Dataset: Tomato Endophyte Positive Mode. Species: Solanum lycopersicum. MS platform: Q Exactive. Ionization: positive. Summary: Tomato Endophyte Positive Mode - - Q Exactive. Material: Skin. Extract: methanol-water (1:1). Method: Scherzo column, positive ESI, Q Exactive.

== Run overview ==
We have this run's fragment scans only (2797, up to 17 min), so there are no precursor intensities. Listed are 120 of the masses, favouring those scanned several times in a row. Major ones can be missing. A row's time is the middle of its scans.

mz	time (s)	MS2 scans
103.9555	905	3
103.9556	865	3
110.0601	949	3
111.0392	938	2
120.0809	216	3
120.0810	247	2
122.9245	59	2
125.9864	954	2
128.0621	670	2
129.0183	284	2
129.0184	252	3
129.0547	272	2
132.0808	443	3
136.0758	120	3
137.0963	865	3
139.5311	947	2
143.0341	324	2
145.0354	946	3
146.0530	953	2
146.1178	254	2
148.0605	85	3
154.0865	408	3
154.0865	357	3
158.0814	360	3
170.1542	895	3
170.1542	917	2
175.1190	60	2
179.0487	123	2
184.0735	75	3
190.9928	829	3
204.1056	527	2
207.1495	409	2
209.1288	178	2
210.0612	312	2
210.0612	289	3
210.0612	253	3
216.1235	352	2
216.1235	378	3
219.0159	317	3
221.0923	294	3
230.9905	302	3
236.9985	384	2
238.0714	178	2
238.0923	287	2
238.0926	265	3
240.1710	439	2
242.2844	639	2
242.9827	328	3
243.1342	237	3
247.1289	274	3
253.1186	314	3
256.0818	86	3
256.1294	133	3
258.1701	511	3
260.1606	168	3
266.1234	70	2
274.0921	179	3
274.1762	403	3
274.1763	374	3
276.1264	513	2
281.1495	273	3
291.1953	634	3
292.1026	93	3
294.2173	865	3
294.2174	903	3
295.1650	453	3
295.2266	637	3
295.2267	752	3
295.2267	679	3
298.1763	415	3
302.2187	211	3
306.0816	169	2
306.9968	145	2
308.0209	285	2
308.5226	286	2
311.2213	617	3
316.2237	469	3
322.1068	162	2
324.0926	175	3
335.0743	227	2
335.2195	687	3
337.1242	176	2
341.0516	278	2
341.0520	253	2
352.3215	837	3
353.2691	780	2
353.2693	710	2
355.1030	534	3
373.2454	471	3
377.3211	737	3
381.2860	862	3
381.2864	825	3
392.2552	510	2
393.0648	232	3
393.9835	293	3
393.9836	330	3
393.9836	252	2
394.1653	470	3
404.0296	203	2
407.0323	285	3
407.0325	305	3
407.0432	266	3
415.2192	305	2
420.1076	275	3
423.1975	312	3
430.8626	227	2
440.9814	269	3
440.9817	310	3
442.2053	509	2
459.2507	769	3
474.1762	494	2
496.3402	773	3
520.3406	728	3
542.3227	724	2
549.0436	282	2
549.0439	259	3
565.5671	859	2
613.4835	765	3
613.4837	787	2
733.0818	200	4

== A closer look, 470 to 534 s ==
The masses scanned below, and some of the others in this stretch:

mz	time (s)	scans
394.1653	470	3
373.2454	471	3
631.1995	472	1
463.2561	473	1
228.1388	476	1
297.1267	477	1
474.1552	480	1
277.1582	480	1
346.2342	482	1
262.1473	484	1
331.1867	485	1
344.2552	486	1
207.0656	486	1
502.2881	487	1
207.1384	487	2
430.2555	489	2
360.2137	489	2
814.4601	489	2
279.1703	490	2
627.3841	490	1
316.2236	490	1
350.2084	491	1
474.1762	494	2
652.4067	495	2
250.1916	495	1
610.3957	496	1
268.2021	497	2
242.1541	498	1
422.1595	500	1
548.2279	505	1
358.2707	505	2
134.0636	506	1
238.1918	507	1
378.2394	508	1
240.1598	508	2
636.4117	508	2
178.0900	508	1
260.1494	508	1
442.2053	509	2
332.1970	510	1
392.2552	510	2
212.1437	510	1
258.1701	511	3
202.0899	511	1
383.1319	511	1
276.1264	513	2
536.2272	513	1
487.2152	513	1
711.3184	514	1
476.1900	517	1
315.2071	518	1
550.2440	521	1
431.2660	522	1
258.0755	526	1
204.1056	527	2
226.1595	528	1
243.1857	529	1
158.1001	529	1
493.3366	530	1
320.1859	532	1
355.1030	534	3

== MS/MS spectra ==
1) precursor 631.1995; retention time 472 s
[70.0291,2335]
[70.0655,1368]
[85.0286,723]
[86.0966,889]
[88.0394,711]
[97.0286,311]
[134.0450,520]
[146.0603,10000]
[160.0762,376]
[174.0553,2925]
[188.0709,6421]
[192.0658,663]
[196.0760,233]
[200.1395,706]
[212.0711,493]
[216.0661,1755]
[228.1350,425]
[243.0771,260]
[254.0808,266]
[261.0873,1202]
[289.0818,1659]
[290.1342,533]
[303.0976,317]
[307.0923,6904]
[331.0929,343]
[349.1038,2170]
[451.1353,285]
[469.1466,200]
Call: C26H35N2O16+; most likely C26H34N2O16 as [M+H]+. No structure assigned.
Annotated peaks:
- 349.1038 = C16H17N2O7+
- 307.0923 = C14H15N2O6+
- 289.0818 = C14H13N2O5+
- 261.0873 = C13H13N2O4+
- 216.0661 = C12H10NO3+
- 212.0711 = C13H10NO2+
- 192.0658 = C10H10NO3+
- 188.0709 = C11H10NO2+
- 174.0553 = C10H8NO2+
- 146.0603 = C9H8NO+
- 134.0450 = C4H8NO4+
- 88.0394 = C3H6NO2+
- 86.0966 = C5H12N+
- 85.0286 = C4H5O2+
- 70.0655 = C4H8N+
- 70.0291 = C3H4NO+
Chance of each structure for C26H34N2O16 [M+H]+:
- O=C(O)CC(NC(=O)CC1C(=O)N(C2OC(CO)C(OC3OC(CO)C(O)C(O)C3O)C(O)C2O)c2ccccc21)C(=O)O (0.10)
- O=C(O)CC(NC(=O)Cc1cn(C2OC(CO)C(O)C(O)C2OC2OC(CO)C(O)C(O)C2O)c2cccc(O)c12)C(=O)O (in silico) (0.03)
- other (0.87)

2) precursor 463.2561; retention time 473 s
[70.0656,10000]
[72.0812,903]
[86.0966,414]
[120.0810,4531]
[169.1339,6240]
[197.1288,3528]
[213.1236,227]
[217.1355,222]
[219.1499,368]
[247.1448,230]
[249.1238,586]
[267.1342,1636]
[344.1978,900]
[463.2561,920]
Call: C23H35N4O6+; most likely C23H34N4O6 as [M+H]+. No structure assigned. Class: Polypeptides.
Annotated peaks:
- 463.2561 = C23H35N4O6+ precursor
- 344.1978 = C19H26N3O3+
- 267.1342 = C13H19N2O4+
- 249.1238 = C13H17N2O3+
- 197.1288 = C10H17N2O2+
- 169.1339 = C9H17N2O+
- 120.0810 = C8H10N+
- 86.0966 = C5H12N+
- 72.0812 = C4H10N+
- 70.0656 = C4H8N+
Chance of each structure for C23H34N4O6 [M+H]+:
- CC(C)C(NC(=O)C1CCCN1)C(=O)NC(Cc1ccccc1)C(=O)NC(C(=O)O)C(C)O (in silico) (0.16)
- other (0.84)

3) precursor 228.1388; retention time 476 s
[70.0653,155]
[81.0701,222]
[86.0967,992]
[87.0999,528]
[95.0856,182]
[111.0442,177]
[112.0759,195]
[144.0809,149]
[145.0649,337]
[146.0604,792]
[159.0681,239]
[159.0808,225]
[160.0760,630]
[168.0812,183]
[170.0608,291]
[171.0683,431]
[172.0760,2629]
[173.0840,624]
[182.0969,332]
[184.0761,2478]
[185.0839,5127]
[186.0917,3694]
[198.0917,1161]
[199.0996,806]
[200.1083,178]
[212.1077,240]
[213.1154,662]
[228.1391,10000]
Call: Precursor ion composition C15H18NO+; no structure assigned.
Annotated peaks:
- 228.1391 = C15H18NO+ precursor
- 213.1154 = C14H15NO+•
- 212.1077 = C14H14NO+ (CH4 lost)
- 199.0996 = C13H13NO+•
- 198.0917 = C13H12NO+ (C2H6 lost)
- 186.0917 = C12H12NO+ (C3H6 lost)
- 185.0839 = C12H11NO+•
- 184.0761 = C12H10NO+ (C3H8 lost)
- 182.0969 = C13H12N+ (C2H6O lost)
- 173.0840 = C11H11NO+•
- 172.0760 = C11H10NO+ (C4H8 lost)
- 170.0608 = C11H8NO+ (C4H10 lost)
- 160.0760 = C10H10NO+ (C5H8 lost)
- 159.0808 = C11H11O+ (C4H7N lost)
- 146.0604 = C9H8NO+ (C6H10 lost)
- 145.0649 = C10H9O+ (C5H9N lost)
- 86.0967 = C5H12N+
- 81.0701 = C6H9+

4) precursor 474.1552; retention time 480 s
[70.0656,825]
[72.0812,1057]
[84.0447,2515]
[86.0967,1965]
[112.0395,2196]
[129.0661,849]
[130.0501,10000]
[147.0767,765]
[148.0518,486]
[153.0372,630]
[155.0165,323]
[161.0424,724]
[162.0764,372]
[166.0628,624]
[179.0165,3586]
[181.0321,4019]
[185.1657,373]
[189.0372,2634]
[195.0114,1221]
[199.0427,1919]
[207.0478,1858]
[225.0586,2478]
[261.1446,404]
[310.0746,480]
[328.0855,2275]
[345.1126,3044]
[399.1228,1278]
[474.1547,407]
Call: C19H28N3O9S+; most likely C19H27N3O9S as [M+H]+. No structure assigned.
Annotated peaks:
- 474.1547 = C19H28N3O9S+ precursor
- 399.1228 = C17H23N2O7S+ (C2H5NO2 lost)
- 345.1126 = C14H21N2O6S+
- 328.0855 = C14H18NO6S+
- 310.0746 = C14H16NO5S+
- 261.1446 = C11H21N2O5+
- 225.0586 = C11H13O3S+
- 207.0478 = C11H11O2S+
- 199.0427 = C9H11O3S+
- 195.0114 = C9H7O3S+
- 189.0372 = C11H9OS+
- 181.0321 = C9H9O2S+
- 179.0165 = C9H7O2S+
- 161.0424 = C10H9S+
- 153.0372 = C8H9OS+
- 147.0767 = C5H11N2O3+
- 130.0501 = C5H8NO3+
- 129.0661 = C5H9N2O2+
- 112.0395 = C5H6NO2+
- 86.0967 = C5H12N+
- 84.0447 = C4H6NO+
- 72.0812 = C4H10N+
- 70.0656 = C4H8N+
Chance of each structure for C19H27N3O9S [M+H]+:
- NC(CCC(=O)NC(CSc1cc(CCCO)cc(O)c1O)C(=O)NCC(=O)O)C(=O)O (in silico) (0.10)
- other (0.90)

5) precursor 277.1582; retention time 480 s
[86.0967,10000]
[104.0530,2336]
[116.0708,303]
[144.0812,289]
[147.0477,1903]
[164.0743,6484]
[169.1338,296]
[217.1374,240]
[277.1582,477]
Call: C12H25N2O3S+; most likely C12H24N2O3S as [M+H]+. No structure assigned. Class: Carboxylic acids and derivatives.
Annotated peaks:
- 277.1582 = C12H25N2O3S+ precursor
- 164.0743 = C6H14NO2S+
- 147.0477 = C6H11O2S+
- 104.0530 = C4H10NS+
- 86.0967 = C5H12N+
Chance of each structure for C12H24N2O3S [M+H]+:
- COC(=O)C(CCSC)NC(=O)C(N)CC(C)C (in silico) (0.12)
- other (0.88)

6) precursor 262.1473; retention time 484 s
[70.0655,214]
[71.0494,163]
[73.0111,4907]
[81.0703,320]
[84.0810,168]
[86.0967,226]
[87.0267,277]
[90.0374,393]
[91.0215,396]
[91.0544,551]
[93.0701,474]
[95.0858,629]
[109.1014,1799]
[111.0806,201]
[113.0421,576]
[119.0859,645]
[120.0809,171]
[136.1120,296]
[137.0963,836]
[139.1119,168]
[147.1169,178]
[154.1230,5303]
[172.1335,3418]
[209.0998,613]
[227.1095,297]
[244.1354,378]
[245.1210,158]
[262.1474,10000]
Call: The ion is C12H24NO3S+.
Annotated peaks:
- 262.1474 = C12H24NO3S+ precursor
- 227.1095 = C12H19O2S+ (H2O + NH3 lost)
- 209.0998 = C12H17OS+ (2 H2O + NH3 lost)
- 172.1335 = C9H18NO2+ (C3H6OS lost)
- 154.1230 = C9H16NO+
- 137.0963 = C9H13O+
- 136.1120 = C9H14N+
- 119.0859 = C9H11+
- 113.0421 = C6H9S+
- 109.1014 = C8H13+
- 95.0858 = C7H11+
- 93.0701 = C7H9+
- 91.0544 = C7H7+
- 91.0215 = C3H7OS+
- 90.0374 = C3H8NS+
- 87.0267 = C4H7S+
- 86.0967 = C5H12N+
- 81.0703 = C6H9+
- 73.0111 = C3H5S+
- 70.0655 = C4H8N+

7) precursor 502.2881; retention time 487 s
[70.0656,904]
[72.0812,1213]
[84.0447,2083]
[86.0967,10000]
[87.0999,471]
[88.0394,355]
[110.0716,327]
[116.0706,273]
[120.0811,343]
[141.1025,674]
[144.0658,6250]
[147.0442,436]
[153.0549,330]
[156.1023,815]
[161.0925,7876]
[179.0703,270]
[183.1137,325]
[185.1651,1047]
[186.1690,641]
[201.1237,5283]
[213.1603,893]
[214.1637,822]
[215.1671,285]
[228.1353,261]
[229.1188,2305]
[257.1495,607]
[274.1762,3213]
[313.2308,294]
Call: Tentative composition C22H40N5O8+.
Annotated peaks:
- 274.1762 = C12H24N3O4+
- 257.1495 = C12H21N2O4+
- 229.1188 = C10H17N2O4+
- 213.1603 = C11H21N2O2+
- 201.1237 = C9H17N2O3+
- 185.1651 = C10H21N2O+
- 161.0925 = C6H13N2O3+
- 156.1023 = C8H14NO2+
- 147.0442 = C9H7O2+
- 144.0658 = C6H10NO3+
- 141.1025 = C7H13N2O+
- 86.0967 = C5H12N+
- 84.0447 = C4H6NO+
- 72.0812 = C4H10N+
- 70.0656 = C4H8N+

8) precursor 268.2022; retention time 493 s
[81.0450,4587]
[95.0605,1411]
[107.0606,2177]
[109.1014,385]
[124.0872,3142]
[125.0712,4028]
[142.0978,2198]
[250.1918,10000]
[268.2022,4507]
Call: The ion is C14H26N3O2+.
Annotated peaks:
- 268.2022 = C14H26N3O2+ precursor
- 250.1918 = C14H24N3O+ (H2O lost)
- 142.0978 = C6H12N3O+
- 125.0712 = C6H9N2O+
- 124.0872 = C6H10N3+
- 107.0606 = C6H7N2+
- 95.0605 = C5H7N2+
- 81.0450 = C4H5N2+

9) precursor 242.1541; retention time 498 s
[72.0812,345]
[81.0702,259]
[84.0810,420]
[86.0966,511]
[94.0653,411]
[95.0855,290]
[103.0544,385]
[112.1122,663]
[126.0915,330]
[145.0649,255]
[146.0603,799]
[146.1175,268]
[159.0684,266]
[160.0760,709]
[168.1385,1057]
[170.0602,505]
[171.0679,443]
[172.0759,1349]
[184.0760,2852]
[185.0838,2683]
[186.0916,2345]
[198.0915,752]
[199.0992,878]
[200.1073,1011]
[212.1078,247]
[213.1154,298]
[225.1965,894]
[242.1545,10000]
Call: Formula only (level 4): ion C16H20NO+; adduct uncertain.
Annotated peaks:
- 242.1545 = C16H20NO+ precursor
- 213.1154 = C14H15NO+•
- 212.1078 = C14H14NO+ (C2H6 lost)
- 200.1073 = C13H14NO+ (C3H6 lost)
- 199.0992 = C13H13NO+•
- 198.0915 = C13H12NO+ (C3H8 lost)
- 186.0916 = C12H12NO+ (C4H8 lost)
- 185.0838 = C12H11NO+•
- 184.0760 = C12H10NO+ (C4H10 lost)
- 172.0759 = C11H10NO+ (C5H10 lost)
- 171.0679 = C11H9NO+•
- 170.0602 = C11H8NO+ (C5H12 lost)
- 160.0760 = C10H10NO+ (C6H10 lost)
- 146.0603 = C9H8NO+ (C7H12 lost)
- 145.0649 = C10H9O+ (C6H11N lost)
- 126.0915 = C7H12NO+
- 112.1122 = C7H14N+
- 103.0544 = C8H7+
- 95.0855 = C7H11+
- 94.0653 = C6H8N+
- 86.0966 = C5H12N+
- 84.0810 = C5H10N+
- 81.0702 = C6H9+
- 72.0812 = C4H10N+

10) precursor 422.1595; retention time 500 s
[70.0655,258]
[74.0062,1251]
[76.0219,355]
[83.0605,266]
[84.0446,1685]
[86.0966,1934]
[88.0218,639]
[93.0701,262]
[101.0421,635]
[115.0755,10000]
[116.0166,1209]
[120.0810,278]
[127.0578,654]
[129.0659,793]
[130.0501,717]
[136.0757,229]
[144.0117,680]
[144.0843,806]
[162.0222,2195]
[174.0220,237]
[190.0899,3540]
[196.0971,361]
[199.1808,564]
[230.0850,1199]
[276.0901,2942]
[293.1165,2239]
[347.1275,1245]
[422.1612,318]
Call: Tentative composition C16H28N3O8S+. Class: Carboxylic acids and derivatives.
Annotated peaks:
- 422.1612 = C16H28N3O8S+ precursor
- 347.1275 = C14H23N2O6S+ (C2H5NO2 lost)
- 293.1165 = C11H21N2O5S+
- 276.0901 = C11H18NO5S+
- 230.0850 = C10H16NO3S+
- 199.1808 = C11H23N2O+
- 190.0899 = C8H16NO2S+
- 162.0222 = C5H8NO3S+
- 144.0843 = C7H14NS+
- 144.0117 = C5H6NO2S+
- 130.0501 = C5H8NO3+
- 129.0659 = C5H9N2O2+
- 127.0578 = C7H11S+
- 116.0166 = C4H6NOS+
- 115.0755 = C6H11O2+
- 101.0421 = C5H9S+
- 88.0218 = C3H6NS+
- 86.0966 = C5H12N+
- 84.0446 = C4H6NO+
- 74.0062 = C2H4NS+

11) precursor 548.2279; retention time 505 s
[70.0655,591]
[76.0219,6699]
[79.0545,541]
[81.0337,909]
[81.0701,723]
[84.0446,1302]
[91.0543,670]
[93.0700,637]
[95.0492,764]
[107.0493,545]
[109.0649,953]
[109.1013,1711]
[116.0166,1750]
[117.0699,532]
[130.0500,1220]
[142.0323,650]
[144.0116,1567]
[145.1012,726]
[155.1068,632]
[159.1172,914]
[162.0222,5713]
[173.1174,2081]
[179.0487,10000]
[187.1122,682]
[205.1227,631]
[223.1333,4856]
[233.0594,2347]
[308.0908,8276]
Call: C23H38N3O10S+; most likely C23H37N3O10S as [M+H]+. No structure assigned.
Annotated peaks:
- 308.0908 = C10H18N3O6S+
- 223.1333 = C13H19O3+
- 205.1227 = C13H17O2+
- 187.1122 = C13H15O+
- 173.1174 = C9H17O3+
- 162.0222 = C5H8NO3S+
- 159.1172 = C12H15+
- 155.1068 = C9H15O2+
- 145.1012 = C11H13+
- 144.0116 = C5H6NO2S+
- 142.0323 = C6H8NOS+
- 130.0500 = C5H8NO3+
- 117.0699 = C9H9+
- 116.0166 = C4H6NOS+
- 109.1013 = C8H13+
- 109.0649 = C7H9O+
- 107.0493 = C7H7O+
- 95.0492 = C6H7O+
- 93.0700 = C7H9+
- 91.0543 = C7H7+
- 84.0446 = C4H6NO+
- 81.0701 = C6H9+
- 81.0337 = C5H5O+
- 79.0545 = C6H7+
- 76.0219 = C2H6NS+
- 70.0655 = C4H8N+

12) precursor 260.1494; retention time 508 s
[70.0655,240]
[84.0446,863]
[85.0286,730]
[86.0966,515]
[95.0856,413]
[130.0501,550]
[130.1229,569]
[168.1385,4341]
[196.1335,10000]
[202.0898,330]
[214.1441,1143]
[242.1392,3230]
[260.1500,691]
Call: C12H22NO5+; most likely C12H21NO5 as [M+H]+. No structure assigned. Class: Carboxylic acids and derivatives.
Annotated peaks:
- 260.1500 = C12H22NO5+ precursor
- 242.1392 = C12H20NO4+ (H2O lost)
- 214.1441 = C11H20NO3+ (CH2O2 lost)
- 196.1335 = C11H18NO2+ (CH2O2 + H2O lost)
- 168.1385 = C10H18NO+ (C2H4O4 lost)
- 130.1229 = C7H16NO+
- 130.0501 = C5H8NO3+
- 95.0856 = C7H11+
- 86.0966 = C5H12N+
- 85.0286 = C4H5O2+
- 84.0446 = C4H6NO+

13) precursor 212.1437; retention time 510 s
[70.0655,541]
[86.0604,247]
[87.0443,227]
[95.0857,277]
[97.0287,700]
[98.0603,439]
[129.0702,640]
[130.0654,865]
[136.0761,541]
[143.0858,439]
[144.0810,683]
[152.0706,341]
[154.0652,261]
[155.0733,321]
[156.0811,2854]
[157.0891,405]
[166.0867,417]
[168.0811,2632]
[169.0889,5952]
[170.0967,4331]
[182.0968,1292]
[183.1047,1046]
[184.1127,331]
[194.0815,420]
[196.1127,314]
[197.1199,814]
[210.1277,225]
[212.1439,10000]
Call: The ion is C15H18N+.
Annotated peaks:
- 212.1439 = C15H18N+ precursor
- 197.1199 = C14H15N+•
- 196.1127 = C14H14N+ (CH4 lost)
- 184.1127 = C13H14N+ (C2H4 lost)
- 183.1047 = C13H13N+•
- 182.0968 = C13H12N+ (C2H6 lost)
- 170.0967 = C12H12N+ (C3H6 lost)
- 169.0889 = C12H11N+•
- 168.0811 = C12H10N+ (C3H8 lost)
- 156.0811 = C11H10N+ (C4H8 lost)
- 154.0652 = C11H8N+ (C4H10 lost)
- 144.0810 = C10H10N+ (C5H8 lost)
- 143.0858 = C11H11+ (C4H7N lost)
- 130.0654 = C9H8N+ (C6H10 lost)
- 129.0702 = C10H9+ (C5H9N lost)
- 95.0857 = C7H11+
- 70.0655 = C4H8N+

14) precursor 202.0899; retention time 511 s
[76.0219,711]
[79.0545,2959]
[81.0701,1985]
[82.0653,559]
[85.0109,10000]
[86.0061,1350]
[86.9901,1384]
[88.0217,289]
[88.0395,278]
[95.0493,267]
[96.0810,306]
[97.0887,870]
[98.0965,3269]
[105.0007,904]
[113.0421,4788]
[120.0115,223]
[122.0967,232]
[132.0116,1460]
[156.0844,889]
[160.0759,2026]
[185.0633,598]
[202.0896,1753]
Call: The ion is C9H16NO2S+. Class: Carboxylic acids and derivatives.
Annotated peaks:
- 202.0896 = C9H16NO2S+ precursor
- 185.0633 = C9H13O2S+ (NH3 lost)
- 156.0844 = C8H14NS+ (CH2O2 lost)
- 132.0116 = C4H6NO2S+ (C5H10 lost)
- 113.0421 = C6H9S+ (C3H7NO2 lost)
- 105.0007 = C3H5O2S+ (C6H11N lost)
- 98.0965 = C6H12N+
- 86.9901 = C3H3OS+
- 86.0061 = C3H4NS+
- 85.0109 = C4H5S+
- 82.0653 = C5H8N+
- 81.0701 = C6H9+
- 79.0545 = C6H7+
- 76.0219 = C2H6NS+

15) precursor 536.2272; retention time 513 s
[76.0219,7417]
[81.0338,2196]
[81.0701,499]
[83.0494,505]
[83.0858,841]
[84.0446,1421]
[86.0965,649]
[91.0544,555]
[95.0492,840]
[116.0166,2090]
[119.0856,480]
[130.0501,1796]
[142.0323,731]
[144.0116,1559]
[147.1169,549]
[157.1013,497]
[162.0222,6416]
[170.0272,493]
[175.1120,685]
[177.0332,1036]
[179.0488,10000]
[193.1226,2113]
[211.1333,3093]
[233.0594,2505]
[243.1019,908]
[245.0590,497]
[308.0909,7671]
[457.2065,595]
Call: C22H38N3O10S+; most likely C22H37N3O10S as [M+H]+. No structure assigned. Class: Carboxylic acids and derivatives.
Annotated peaks:
- 308.0909 = C10H18N3O6S+
- 245.0590 = C9H13N2O4S+
- 211.1333 = C12H19O3+
- 193.1226 = C12H17O2+
- 175.1120 = C12H15O+
- 170.0272 = C7H8NO2S+
- 162.0222 = C5H8NO3S+
- 157.1013 = C12H13+
- 147.1169 = C11H15+
- 144.0116 = C5H6NO2S+
- 142.0323 = C6H8NOS+
- 130.0501 = C5H8NO3+
- 119.0856 = C9H11+
- 116.0166 = C4H6NOS+
- 95.0492 = C6H7O+
- 91.0544 = C7H7+
- 86.0965 = C5H12N+
- 84.0446 = C4H6NO+
- 83.0858 = C6H11+
- 83.0494 = C5H7O+
- 81.0701 = C6H9+
- 81.0338 = C5H5O+
- 76.0219 = C2H6NS+

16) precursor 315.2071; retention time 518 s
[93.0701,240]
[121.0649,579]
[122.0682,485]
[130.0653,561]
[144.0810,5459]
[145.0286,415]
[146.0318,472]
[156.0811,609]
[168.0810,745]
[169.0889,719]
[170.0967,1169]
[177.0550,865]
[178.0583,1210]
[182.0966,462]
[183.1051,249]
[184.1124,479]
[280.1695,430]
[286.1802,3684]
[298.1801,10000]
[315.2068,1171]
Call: C19H27N2O2+; most likely C19H26N2O2 as [M+H]+. No structure assigned.
Annotated peaks:
- 315.2068 = C19H27N2O2+ precursor
- 298.1801 = C19H24NO2+ (NH3 lost)
- 286.1802 = C18H24NO2+ (CH3N lost)
- 280.1695 = C19H22NO+ (H2O + NH3 lost)
- 184.1124 = C13H14N+
- 182.0966 = C13H12N+
- 170.0967 = C12H12N+
- 168.0810 = C12H10N+
- 156.0811 = C11H10N+
- 145.0286 = C9H5O2+
- 144.0810 = C10H10N+
- 130.0653 = C9H8N+
- 121.0649 = C8H9O+
Chance of each structure for C19H26N2O2 [M+H]+:
- O=C(O)CCCCCCCC1NCCc2c1[nH]c1ccccc21 (in silico) (0.17)
- other (0.83)

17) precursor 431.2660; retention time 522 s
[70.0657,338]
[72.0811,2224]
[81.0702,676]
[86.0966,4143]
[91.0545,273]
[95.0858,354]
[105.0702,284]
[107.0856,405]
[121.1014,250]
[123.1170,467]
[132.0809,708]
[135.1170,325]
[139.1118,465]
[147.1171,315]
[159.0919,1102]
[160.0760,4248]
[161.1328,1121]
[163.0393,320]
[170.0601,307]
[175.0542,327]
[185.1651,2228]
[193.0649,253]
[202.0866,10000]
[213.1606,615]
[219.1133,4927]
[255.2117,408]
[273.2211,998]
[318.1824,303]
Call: C23H35N4O4+; most likely C23H34N4O4 as [M+H]+. No structure assigned. Class: Carboxylic acids and derivatives.
Annotated peaks:
- 273.2211 = C19H29O+
- 255.2117 = C19H27+
- 219.1133 = C12H15N2O2+
- 213.1606 = C11H21N2O2+
- 202.0866 = C12H12NO2+
- 185.1651 = C10H21N2O+
- 161.1328 = C12H17+
- 160.0760 = C10H10NO+
- 159.0919 = C10H11N2+
- 139.1118 = C9H15O+
- 132.0809 = C9H10N+
- 123.1170 = C9H15+
- 107.0856 = C8H11+
- 86.0966 = C5H12N+
- 81.0702 = C6H9+
- 72.0811 = C4H10N+
Chance of each structure for C23H34N4O4 [M+H]+:
- COC(=O)C(Cc1c[nH]c2ccccc12)NC(=O)C(CC(C)C)NC(=O)C(N)C(C)C (0.23)
- COC(=O)C(Cc1c[nH]c2ccccc12)NC(=O)C(NC(=O)C(N)CC(C)C)C(C)C (in silico) (0.09)
- other (0.68)

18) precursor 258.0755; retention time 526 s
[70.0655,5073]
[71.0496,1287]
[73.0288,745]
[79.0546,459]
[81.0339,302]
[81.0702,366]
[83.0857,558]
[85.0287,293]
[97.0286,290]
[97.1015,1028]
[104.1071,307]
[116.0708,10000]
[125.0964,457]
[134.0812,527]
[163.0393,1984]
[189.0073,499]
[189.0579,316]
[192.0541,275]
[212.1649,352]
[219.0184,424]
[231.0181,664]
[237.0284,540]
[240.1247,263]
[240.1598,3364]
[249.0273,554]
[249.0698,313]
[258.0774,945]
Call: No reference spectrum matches. No confident formula. By mass alone: 134.0812 C5H12NO3+, 116.0708 C5H10NO2+, 83.0857 C6H11+, 73.0288 C3H5O2+, 71.0496 C4H7O+, 70.0655 C4H8N+.

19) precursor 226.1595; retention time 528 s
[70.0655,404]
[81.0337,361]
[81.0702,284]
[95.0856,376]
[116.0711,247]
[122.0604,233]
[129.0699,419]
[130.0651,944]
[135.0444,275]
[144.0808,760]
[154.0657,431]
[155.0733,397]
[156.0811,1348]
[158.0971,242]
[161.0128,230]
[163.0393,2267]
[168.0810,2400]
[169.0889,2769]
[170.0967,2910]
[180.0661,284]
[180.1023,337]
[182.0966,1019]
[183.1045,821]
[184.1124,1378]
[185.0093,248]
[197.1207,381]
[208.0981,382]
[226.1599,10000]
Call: The ion is C16H20N+.
Annotated peaks:
- 226.1599 = C16H20N+ precursor
- 197.1207 = C14H15N+•
- 184.1124 = C13H14N+ (C3H6 lost)
- 183.1045 = C13H13N+•
- 182.0966 = C13H12N+ (C3H8 lost)
- 170.0967 = C12H12N+ (C4H8 lost)
- 169.0889 = C12H11N+•
- 168.0810 = C12H10N+ (C4H10 lost)
- 158.0971 = C11H12N+ (C5H8 lost)
- 156.0811 = C11H10N+ (C5H10 lost)
- 155.0733 = C11H9N+•
- 154.0657 = C11H8N+ (C5H12 lost)
- 144.0808 = C10H10N+ (C6H10 lost)
- 130.0651 = C9H8N+ (C7H12 lost)
- 129.0699 = C10H9+ (C6H11N lost)
- 95.0856 = C7H11+
- 81.0702 = C6H9+
- 70.0655 = C4H8N+

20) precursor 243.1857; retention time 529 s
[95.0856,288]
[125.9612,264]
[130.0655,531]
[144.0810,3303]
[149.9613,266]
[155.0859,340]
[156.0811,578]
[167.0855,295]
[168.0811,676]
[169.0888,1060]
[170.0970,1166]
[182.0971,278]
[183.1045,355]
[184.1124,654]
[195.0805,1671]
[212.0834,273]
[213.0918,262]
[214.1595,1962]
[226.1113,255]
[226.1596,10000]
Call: C16H23N2+; most likely C16H22N2 as [M+H]+. No structure assigned.
Annotated peaks:
- 226.1596 = C16H20N+ (NH3 lost)
- 214.1595 = C15H20N+ (CH3N lost)
- 184.1124 = C13H14N+ (C3H9N lost)
- 170.0970 = C12H12N+ (C4H11N lost)
- 169.0888 = C12H11N+•
- 156.0811 = C11H10N+ (C5H13N lost)
- 144.0810 = C10H10N+ (C6H13N lost)
- 130.0655 = C9H8N+
Chance of each structure for C16H22N2 [M+H]+:
- 1-pentyl-2,3,4,9-tetrahydro-1H-pyrido[3,4-b]indole, CCCCCC1NCCc2c1[nH]c1ccccc21 (0.07)
- CCCCC1(C)NCCc2c1[nH]c1ccccc21 (in silico) (0.05)
- CC(C)CCC1NCCc2c1[nH]c1ccccc21 (in silico) (0.03)
- other (0.85)

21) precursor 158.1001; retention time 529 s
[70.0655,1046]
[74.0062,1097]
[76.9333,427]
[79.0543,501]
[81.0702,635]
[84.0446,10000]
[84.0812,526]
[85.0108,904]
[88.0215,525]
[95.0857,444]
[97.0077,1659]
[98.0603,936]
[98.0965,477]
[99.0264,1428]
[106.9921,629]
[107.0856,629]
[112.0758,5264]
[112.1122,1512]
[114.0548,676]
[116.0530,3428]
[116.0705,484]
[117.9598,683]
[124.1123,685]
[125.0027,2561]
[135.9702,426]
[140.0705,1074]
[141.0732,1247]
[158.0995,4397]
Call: Tentative composition C8H16NS+. May be an in-source fragment. Much of the strong signal is not assigned to this ion.

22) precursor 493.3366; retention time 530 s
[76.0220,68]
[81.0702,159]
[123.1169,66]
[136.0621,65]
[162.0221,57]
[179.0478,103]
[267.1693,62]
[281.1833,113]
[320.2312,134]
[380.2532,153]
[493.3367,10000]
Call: C24H46N4NaO5+; most likely C24H46N4O5 as [M+Na]+. No structure assigned. Class: Polypeptides. This ion alone may not settle the call.
Annotated peaks:
- 493.3367 = C24H46N4NaO5+ precursor
- 380.2532 = C18H35N3NaO4+
- 320.2312 = C16H31N3NaO2+
- 267.1693 = C12H24N2NaO3+
- 123.1169 = C9H15+
- 81.0702 = C6H9+

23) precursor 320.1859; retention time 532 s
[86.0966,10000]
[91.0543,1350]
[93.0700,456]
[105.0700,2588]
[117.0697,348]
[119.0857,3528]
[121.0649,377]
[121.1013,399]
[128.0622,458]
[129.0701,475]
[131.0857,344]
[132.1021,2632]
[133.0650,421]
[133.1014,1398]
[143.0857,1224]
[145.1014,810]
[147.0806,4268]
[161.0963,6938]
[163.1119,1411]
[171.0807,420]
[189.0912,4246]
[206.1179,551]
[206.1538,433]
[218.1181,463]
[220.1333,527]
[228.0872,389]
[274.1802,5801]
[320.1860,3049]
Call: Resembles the [M+H]+ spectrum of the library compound (CCC1CC2C(=O)CCC2C(C(=O)N=C(C(=O)O)C(C)CC)C1, m/z 322.2013); the precursor differs by -H2. Formula C18H25NO4, [M+H]+. The link is tentative.
Annotated peaks:
- 320.1860 = C18H26NO4+ precursor
- 274.1802 = C17H24NO2+ (CH2O2 lost)
- 189.0912 = C12H13O2+
- 171.0807 = C12H11O+
- 163.1119 = C11H15O+
- 161.0963 = C11H13O+
- 145.1014 = C11H13+
- 143.0857 = C11H11+
- 133.1014 = C10H13+
- 133.0650 = C9H9O+
- 132.1021 = C6H14NO2+
- 121.1013 = C9H13+
- 121.0649 = C8H9O+
- 119.0857 = C9H11+
- 117.0697 = C9H9+
- 105.0700 = C8H9+
- 93.0700 = C7H9+
- 91.0543 = C7H7+
- 86.0966 = C5H12N+

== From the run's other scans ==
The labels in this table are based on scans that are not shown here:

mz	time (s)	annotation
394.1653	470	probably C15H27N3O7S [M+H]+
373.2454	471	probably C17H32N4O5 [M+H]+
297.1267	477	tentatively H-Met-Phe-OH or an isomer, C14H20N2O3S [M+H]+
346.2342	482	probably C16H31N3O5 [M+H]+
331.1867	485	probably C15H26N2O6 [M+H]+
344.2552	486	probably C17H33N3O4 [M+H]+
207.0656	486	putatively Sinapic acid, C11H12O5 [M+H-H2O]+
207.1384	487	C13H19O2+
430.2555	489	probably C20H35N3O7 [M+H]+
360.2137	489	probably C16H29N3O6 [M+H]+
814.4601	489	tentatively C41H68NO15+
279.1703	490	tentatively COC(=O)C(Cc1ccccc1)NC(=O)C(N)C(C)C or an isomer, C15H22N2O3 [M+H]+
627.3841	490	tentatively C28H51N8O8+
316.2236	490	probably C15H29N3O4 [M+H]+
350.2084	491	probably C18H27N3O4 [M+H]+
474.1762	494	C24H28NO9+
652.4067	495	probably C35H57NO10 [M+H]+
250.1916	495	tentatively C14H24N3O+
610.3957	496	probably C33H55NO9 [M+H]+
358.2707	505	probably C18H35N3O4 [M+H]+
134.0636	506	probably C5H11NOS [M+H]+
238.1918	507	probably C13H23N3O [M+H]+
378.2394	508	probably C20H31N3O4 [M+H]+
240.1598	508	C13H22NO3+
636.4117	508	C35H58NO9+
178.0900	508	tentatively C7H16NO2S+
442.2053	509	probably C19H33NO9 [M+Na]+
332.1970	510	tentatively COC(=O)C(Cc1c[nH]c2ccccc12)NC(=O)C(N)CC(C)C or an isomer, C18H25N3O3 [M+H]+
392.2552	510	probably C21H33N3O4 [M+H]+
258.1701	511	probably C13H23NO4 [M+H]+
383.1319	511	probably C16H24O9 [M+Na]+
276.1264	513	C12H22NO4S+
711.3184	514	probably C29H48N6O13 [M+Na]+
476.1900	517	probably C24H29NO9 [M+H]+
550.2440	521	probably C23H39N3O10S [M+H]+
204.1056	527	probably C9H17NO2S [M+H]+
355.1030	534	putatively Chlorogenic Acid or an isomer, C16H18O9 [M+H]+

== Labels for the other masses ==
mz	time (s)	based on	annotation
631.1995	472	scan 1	probably C26H34N2O16 [M+H]+
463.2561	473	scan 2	probably C23H34N4O6 [M+H]+
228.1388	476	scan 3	C15H18NO+
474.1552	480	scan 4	probably C19H27N3O9S [M+H]+
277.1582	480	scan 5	probably C12H24N2O3S [M+H]+
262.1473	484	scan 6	C12H24NO3S+
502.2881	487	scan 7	tentatively C22H40N5O8+
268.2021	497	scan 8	C14H26N3O2+
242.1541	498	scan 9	C16H20NO+
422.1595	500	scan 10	tentatively C16H28N3O8S+
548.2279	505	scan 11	probably C23H37N3O10S [M+H]+
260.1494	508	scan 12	probably C12H21NO5 [M+H]+
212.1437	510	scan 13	C15H18N+
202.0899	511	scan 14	C9H16NO2S+
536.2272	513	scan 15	probably C22H37N3O10S [M+H]+
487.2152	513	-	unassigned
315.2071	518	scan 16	probably C19H26N2O2 [M+H]+
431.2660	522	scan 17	probably C23H34N4O4 [M+H]+
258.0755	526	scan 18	unassigned
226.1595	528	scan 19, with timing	probably [M+H-NH3]+ of the molecule that gives 243.1857 (C16H22N2)
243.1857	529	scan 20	probably C16H22N2 [M+H]+
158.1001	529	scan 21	tentatively C8H16NS+ (the spectrum may be mixed)
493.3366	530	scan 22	probably C24H46N4O5 [M+Na]+
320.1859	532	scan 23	probably C18H25NO4 [M+H]+

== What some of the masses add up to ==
- At 529 s, 2 masses probably come from one molecule, C16H22N2: 243.1857 [M+H]+ and 226.1595 [M+H-NH3]+.